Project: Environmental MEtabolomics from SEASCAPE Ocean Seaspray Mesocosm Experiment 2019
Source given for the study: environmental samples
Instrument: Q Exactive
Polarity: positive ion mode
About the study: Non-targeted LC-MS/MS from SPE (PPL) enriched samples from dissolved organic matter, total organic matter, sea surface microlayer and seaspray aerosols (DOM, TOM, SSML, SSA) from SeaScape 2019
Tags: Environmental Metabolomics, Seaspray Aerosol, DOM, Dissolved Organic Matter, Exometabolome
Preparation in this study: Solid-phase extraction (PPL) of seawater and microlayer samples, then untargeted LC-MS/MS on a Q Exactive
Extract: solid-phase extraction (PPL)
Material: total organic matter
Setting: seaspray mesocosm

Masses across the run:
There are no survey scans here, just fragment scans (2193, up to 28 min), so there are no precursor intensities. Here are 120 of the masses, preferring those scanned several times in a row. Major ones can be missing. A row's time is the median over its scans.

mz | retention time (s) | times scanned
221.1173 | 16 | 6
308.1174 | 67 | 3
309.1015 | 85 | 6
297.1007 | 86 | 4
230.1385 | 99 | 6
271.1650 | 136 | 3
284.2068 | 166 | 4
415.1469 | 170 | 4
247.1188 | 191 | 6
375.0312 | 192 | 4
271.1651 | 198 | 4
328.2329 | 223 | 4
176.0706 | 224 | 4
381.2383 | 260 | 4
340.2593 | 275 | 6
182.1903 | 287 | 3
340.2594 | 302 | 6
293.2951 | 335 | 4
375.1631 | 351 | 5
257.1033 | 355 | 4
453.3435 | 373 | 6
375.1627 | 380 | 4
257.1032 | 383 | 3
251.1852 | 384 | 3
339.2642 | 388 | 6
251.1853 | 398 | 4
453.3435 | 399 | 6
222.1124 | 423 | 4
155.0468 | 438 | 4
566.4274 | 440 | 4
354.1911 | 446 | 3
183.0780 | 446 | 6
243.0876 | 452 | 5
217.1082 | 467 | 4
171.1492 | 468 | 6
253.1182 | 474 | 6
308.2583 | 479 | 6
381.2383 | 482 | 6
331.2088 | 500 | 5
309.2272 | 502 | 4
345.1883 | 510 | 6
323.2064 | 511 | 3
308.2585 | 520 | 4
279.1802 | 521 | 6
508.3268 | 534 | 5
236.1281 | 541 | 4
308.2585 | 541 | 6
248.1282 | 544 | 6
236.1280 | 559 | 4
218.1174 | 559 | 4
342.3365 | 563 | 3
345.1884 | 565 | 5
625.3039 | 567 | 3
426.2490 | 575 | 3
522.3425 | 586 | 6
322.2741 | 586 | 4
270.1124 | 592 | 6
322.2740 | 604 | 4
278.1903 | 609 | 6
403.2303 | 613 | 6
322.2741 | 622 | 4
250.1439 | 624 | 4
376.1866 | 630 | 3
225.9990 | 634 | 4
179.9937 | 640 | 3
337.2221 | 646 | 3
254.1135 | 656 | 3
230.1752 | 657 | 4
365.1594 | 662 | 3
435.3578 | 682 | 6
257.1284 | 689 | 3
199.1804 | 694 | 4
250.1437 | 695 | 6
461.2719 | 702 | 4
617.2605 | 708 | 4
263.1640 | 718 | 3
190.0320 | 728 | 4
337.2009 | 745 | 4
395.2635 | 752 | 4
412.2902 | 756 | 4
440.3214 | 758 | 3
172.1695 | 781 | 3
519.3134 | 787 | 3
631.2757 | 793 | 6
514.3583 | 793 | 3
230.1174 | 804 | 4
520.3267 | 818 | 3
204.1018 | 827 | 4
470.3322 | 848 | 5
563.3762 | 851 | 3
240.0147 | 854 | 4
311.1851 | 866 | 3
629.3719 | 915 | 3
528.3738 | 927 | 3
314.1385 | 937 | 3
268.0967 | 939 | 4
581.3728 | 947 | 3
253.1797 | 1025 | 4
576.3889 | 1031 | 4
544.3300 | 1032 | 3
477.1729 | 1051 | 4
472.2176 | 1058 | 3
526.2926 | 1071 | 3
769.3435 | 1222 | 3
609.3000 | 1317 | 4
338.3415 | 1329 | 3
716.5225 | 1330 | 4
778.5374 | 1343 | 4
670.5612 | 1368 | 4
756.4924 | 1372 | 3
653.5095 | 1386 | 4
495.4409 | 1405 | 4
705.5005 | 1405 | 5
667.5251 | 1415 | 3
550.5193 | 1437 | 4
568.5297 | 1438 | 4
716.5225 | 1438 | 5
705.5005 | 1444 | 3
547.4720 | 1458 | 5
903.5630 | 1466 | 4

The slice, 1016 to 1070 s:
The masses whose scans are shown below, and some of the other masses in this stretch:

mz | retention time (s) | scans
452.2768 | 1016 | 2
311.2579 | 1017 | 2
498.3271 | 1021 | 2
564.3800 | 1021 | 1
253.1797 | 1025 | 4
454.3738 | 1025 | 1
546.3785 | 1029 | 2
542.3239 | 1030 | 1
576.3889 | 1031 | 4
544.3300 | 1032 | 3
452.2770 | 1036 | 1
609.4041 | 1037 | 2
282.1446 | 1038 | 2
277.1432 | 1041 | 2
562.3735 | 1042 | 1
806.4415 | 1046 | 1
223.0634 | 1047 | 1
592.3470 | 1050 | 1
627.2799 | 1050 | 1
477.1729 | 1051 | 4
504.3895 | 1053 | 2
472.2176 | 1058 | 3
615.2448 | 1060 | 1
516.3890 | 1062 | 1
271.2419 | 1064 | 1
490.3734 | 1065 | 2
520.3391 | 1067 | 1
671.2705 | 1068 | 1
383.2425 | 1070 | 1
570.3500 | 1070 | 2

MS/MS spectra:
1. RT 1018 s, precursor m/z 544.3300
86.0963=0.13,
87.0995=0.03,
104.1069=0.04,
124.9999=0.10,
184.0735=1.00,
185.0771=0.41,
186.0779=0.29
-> Best ion formula, uncertain: C28H49NO7P+. The selected precursor is its M+2 isotope peak.

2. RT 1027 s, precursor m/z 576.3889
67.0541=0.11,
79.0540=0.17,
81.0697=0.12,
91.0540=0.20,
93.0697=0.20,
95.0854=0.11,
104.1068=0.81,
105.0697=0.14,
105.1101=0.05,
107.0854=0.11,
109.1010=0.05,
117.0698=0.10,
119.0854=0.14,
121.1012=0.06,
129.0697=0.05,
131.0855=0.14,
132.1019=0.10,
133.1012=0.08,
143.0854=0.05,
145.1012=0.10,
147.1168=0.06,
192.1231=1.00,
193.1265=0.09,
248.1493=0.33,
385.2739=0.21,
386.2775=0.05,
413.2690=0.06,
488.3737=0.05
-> Best ion formula, uncertain: C33H54NO7+.
Annotated peaks:
488.3737: C30H50NO4+ (loss of C3H4O3)
413.2690: C26H37O4+
385.2739: C25H37O3+
248.1493: C11H22NO5+
192.1231: C8H18NO4+
147.1168: C11H15+
145.1012: C11H13+
143.0854: C11H11+
133.1012: C10H13+
132.1019: C6H14NO2+
131.0855: C10H11+
129.0697: C10H9+
121.1012: C9H13+
119.0854: C9H11+
117.0698: C9H9+
109.1010: C8H13+
107.0854: C8H11+
105.0697: C8H9+
104.1068: C5H14NO+
95.0854: C7H11+
93.0697: C7H9+
91.0540: C7H7+
81.0697: C6H9+
79.0540: C6H7+
67.0541: C5H7+

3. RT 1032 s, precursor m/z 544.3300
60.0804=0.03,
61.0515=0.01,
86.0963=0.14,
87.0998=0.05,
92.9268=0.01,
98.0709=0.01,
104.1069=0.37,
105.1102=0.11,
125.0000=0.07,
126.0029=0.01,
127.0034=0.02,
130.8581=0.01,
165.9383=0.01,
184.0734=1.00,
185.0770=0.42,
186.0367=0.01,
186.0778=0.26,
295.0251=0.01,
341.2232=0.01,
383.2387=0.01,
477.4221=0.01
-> A weak lead: LPC 20:5, C28H48NO7P, [M+H]+. The selected precursor is its M+2 isotope peak.

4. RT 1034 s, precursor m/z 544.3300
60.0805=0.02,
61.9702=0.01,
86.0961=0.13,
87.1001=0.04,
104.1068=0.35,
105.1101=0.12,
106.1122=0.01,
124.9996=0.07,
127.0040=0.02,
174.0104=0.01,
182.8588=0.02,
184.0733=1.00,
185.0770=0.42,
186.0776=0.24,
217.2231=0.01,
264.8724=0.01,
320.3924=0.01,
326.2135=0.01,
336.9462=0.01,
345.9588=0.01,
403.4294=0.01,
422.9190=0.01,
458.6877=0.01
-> A weak lead: LPC 20:5, C28H48NO7P, [M+H]+. The selected precursor is its M+2 isotope peak.

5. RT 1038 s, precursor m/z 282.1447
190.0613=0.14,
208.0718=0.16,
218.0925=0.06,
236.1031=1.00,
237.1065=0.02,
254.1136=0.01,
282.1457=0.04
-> Tentatively CCOC(=O)C(=CNc1cc(C)nn1C)C(=O)OCC (C13H19N3O4, [M+H]+).
Ranked candidates for C13H19N3O4 [M+H]+:
CCOC(=O)C(=CNc1cc(C)nn1C)C(=O)OCC 0.52
CCOC(=O)C(=CNc1ccnn1CC)C(=O)OCC 0.06
CCOC(=O)Nc1cc(NC(=O)OCC)c(C)nc1C 0.05
not listed 0.37
Annotated peaks:
282.1457: precursor
236.1031: C11H14N3O3+ (loss of C2H6O)
218.0925: C11H12N3O2+
208.0718: C9H10N3O3+ (loss of C4H10O)

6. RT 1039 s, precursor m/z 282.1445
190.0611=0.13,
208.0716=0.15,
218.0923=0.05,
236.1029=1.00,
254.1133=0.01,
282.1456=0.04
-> Tentatively CCOC(=O)C(=CNc1cc(C)nn1C)C(=O)OCC (C13H19N3O4, [M+H]+).
Ranked candidates for C13H19N3O4 [M+H]+:
CCOC(=O)C(=CNc1cc(C)nn1C)C(=O)OCC 0.52
CCOC(=O)C(=CNc1ccnn1CC)C(=O)OCC 0.06
CCOC(=O)Nc1cc(NC(=O)OCC)c(C)nc1C 0.05
not listed 0.37
Annotated peaks:
282.1456: precursor
236.1029: C11H14N3O3+ (loss of C2H6O)
218.0923: C11H12N3O2+
208.0716: C9H10N3O3+ (loss of C4H10O)

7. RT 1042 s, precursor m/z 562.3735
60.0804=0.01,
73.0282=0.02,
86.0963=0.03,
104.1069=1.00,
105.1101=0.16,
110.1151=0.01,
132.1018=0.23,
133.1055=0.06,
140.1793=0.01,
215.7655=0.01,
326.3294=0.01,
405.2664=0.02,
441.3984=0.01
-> Tentatively LDGCC 22:6, CCC=CCC=CCC=CCC=CCC=CCC=CCCC(=O)OCC(O)COC(OCC[N+](C)(C)C)C(=O)[O-] or a related isomer (C32H51NO7, [M+H]+).
Annotated peaks:
132.1018: C6H14NO2+
104.1069: C5H14NO+

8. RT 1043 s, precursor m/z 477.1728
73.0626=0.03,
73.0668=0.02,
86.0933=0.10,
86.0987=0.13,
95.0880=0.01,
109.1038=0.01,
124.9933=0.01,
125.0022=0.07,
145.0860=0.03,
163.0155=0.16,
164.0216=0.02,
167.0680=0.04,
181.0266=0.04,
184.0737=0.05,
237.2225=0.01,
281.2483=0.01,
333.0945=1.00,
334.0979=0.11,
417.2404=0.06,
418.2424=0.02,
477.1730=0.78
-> Best ion formula, uncertain: C22H30NaO10+. This scan alone may not settle the call.
Annotated peaks:
477.1730: precursor
333.0945: C15H18NaO7+

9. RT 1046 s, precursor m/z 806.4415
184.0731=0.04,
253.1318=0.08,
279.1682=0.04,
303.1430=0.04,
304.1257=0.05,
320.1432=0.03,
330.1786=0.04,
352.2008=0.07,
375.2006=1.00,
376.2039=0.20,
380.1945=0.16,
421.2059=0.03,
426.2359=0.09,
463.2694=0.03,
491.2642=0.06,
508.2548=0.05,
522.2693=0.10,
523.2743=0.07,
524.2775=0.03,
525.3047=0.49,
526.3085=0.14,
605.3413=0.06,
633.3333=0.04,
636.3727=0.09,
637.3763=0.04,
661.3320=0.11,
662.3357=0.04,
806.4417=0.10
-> C40H61N7NaO9+; most likely C40H61N7O9 as [M+Na]+. No structure assigned.
Annotated peaks:
806.4417: precursor
661.3320: C33H46N6NaO7+
523.2743: C23H40N4NaO8+
426.2359: C22H33N3NaO4+
380.1945: C20H27N3NaO3+
279.1682: C13H24N2NaO3+

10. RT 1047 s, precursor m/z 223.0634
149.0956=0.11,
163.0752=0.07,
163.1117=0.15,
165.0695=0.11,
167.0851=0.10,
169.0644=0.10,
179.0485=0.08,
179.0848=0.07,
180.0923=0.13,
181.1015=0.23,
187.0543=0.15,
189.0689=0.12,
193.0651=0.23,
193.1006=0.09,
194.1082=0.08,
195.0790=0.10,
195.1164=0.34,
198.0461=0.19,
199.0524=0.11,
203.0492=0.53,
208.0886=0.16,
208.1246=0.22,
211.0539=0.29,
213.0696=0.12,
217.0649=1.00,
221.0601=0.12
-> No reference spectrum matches. No formula scored well.

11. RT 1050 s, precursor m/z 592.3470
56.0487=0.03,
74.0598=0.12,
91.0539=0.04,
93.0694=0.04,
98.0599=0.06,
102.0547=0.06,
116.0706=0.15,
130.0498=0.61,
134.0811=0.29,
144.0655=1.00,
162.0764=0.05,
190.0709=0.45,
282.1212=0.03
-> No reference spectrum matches. Tentative formulas, best first: C32H50NO9+, score 0.69. Under C32H50NO9+: assigned ions: 190.0709 C7H12NO5+, 162.0764 C6H12NO4+, 91.0539 C7H7+.

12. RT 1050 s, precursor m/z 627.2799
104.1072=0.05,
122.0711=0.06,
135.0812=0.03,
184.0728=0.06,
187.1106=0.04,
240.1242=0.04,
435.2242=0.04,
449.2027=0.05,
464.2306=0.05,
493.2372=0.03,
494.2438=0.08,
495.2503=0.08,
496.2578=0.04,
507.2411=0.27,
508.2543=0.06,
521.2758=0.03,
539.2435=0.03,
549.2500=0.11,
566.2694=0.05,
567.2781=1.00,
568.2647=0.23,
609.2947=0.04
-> Best ion formula, uncertain: C35H39N4O7+. This scan alone may not settle the call.

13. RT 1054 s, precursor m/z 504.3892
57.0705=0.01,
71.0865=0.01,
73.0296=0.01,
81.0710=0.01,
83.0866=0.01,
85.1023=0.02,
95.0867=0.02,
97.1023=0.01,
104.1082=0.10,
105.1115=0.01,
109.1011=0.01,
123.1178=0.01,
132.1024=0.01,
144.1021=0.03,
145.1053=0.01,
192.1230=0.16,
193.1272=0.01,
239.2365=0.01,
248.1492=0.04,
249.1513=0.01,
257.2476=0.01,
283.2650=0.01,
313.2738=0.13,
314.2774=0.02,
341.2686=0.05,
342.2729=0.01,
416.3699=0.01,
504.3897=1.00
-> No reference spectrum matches. No formula scored well. Fragments with one fitting formula: 144.1021 C7H14NO2+, 109.1011 C8H13+.

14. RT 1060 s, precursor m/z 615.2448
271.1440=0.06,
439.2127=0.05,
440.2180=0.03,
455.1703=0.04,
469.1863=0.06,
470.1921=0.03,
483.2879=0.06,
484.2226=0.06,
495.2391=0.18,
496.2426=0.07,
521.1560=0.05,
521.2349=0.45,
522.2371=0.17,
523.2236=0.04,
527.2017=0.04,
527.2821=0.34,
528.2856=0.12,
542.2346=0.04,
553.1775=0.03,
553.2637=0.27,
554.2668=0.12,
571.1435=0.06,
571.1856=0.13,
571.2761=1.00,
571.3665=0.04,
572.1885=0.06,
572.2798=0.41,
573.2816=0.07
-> Ion formula C33H35N4O8+; adduct and structure open. This scan alone may not settle the call. Some main peaks are unassigned, so the spectrum may be mixed.

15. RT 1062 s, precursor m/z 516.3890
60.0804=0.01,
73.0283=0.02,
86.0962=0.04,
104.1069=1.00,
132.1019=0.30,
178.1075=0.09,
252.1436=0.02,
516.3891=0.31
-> Best ion formula, uncertain: C28H54NO7+.
Annotated peaks:
516.3891: precursor
178.1075: C7H16NO4+
132.1019: C6H14NO2+
104.1069: C5H14NO+

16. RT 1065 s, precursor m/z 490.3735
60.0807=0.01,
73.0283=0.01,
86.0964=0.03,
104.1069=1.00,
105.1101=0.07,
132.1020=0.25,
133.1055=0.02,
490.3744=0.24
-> [M+H]+ of C26H51NO7; probably LDGCC 16:0, CCCCCCCCCCCCCCCC(=O)OCC(O)COC(OCC[N+](C)(C)C)C(=O)[O-] or a near isomer.
Annotated peaks:
490.3744: precursor
132.1020: C6H14NO2+
104.1069: C5H14NO+

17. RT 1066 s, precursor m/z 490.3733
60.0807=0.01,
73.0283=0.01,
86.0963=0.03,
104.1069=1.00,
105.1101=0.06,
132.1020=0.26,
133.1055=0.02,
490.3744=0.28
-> [M+H]+ of C26H51NO7; probably LDGCC 16:0, CCCCCCCCCCCCCCCC(=O)OCC(O)COC(OCC[N+](C)(C)C)C(=O)[O-] or a near isomer.
Annotated peaks:
490.3744: precursor
132.1020: C6H14NO2+
104.1069: C5H14NO+

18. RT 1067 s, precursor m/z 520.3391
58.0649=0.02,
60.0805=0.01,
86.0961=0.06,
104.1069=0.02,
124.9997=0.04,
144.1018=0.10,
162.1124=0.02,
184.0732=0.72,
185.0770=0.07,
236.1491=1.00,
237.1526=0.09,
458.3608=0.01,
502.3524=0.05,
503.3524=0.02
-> C26H51NO7P+; most likely C26H50NO7P as [M+H]+. No structure assigned.

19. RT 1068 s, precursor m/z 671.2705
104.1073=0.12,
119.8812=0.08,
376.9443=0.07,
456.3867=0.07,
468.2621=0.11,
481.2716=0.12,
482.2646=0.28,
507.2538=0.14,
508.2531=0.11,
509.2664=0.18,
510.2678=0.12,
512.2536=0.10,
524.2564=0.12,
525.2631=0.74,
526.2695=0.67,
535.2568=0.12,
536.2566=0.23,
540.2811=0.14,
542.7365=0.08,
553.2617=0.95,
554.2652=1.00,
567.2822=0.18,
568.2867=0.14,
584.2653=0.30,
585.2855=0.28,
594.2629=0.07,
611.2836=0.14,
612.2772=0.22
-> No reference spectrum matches. No formula scored well. Fragments with one fitting formula: 104.1073 C5H14NO+.

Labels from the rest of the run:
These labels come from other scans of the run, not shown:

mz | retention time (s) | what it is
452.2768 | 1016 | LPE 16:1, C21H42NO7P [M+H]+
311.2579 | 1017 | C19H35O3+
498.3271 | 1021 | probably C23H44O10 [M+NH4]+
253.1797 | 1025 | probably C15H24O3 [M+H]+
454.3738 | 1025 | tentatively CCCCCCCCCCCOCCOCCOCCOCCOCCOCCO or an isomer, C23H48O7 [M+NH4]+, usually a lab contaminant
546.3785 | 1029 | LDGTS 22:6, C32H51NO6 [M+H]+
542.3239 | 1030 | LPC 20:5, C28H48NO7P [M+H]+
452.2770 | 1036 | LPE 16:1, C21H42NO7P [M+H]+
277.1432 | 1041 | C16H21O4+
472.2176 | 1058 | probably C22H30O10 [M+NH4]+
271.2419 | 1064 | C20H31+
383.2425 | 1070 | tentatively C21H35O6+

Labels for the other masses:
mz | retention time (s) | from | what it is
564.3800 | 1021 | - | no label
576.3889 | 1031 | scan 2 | tentatively C33H54NO7+
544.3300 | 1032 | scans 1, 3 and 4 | perhaps an isotope peak of C28H49NO7P+
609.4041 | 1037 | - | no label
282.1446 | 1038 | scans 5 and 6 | tentatively CCOC(=O)C(=CNc1cc(C)nn1C)C(=O)OCC, C13H19N3O4 [M+H]+
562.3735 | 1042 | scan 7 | tentatively LDGCC 22:6 or an isomer, C32H51NO7 [M+H]+
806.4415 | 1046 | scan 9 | probably C40H61N7O9 [M+Na]+
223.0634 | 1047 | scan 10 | no label
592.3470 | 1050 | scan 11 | no label
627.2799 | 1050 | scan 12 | tentatively C35H39N4O7+
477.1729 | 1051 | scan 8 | tentatively C22H30NaO10+
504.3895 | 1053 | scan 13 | no label
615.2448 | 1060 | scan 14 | probably C33H35N4O8+ (the spectrum may be mixed)
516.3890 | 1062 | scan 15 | tentatively C28H54NO7+
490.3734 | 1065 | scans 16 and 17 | likely LDGCC 16:0 or an isomer, C26H51NO7 [M+H]+
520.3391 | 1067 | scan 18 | probably C26H50NO7P [M+H]+
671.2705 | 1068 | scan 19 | no label
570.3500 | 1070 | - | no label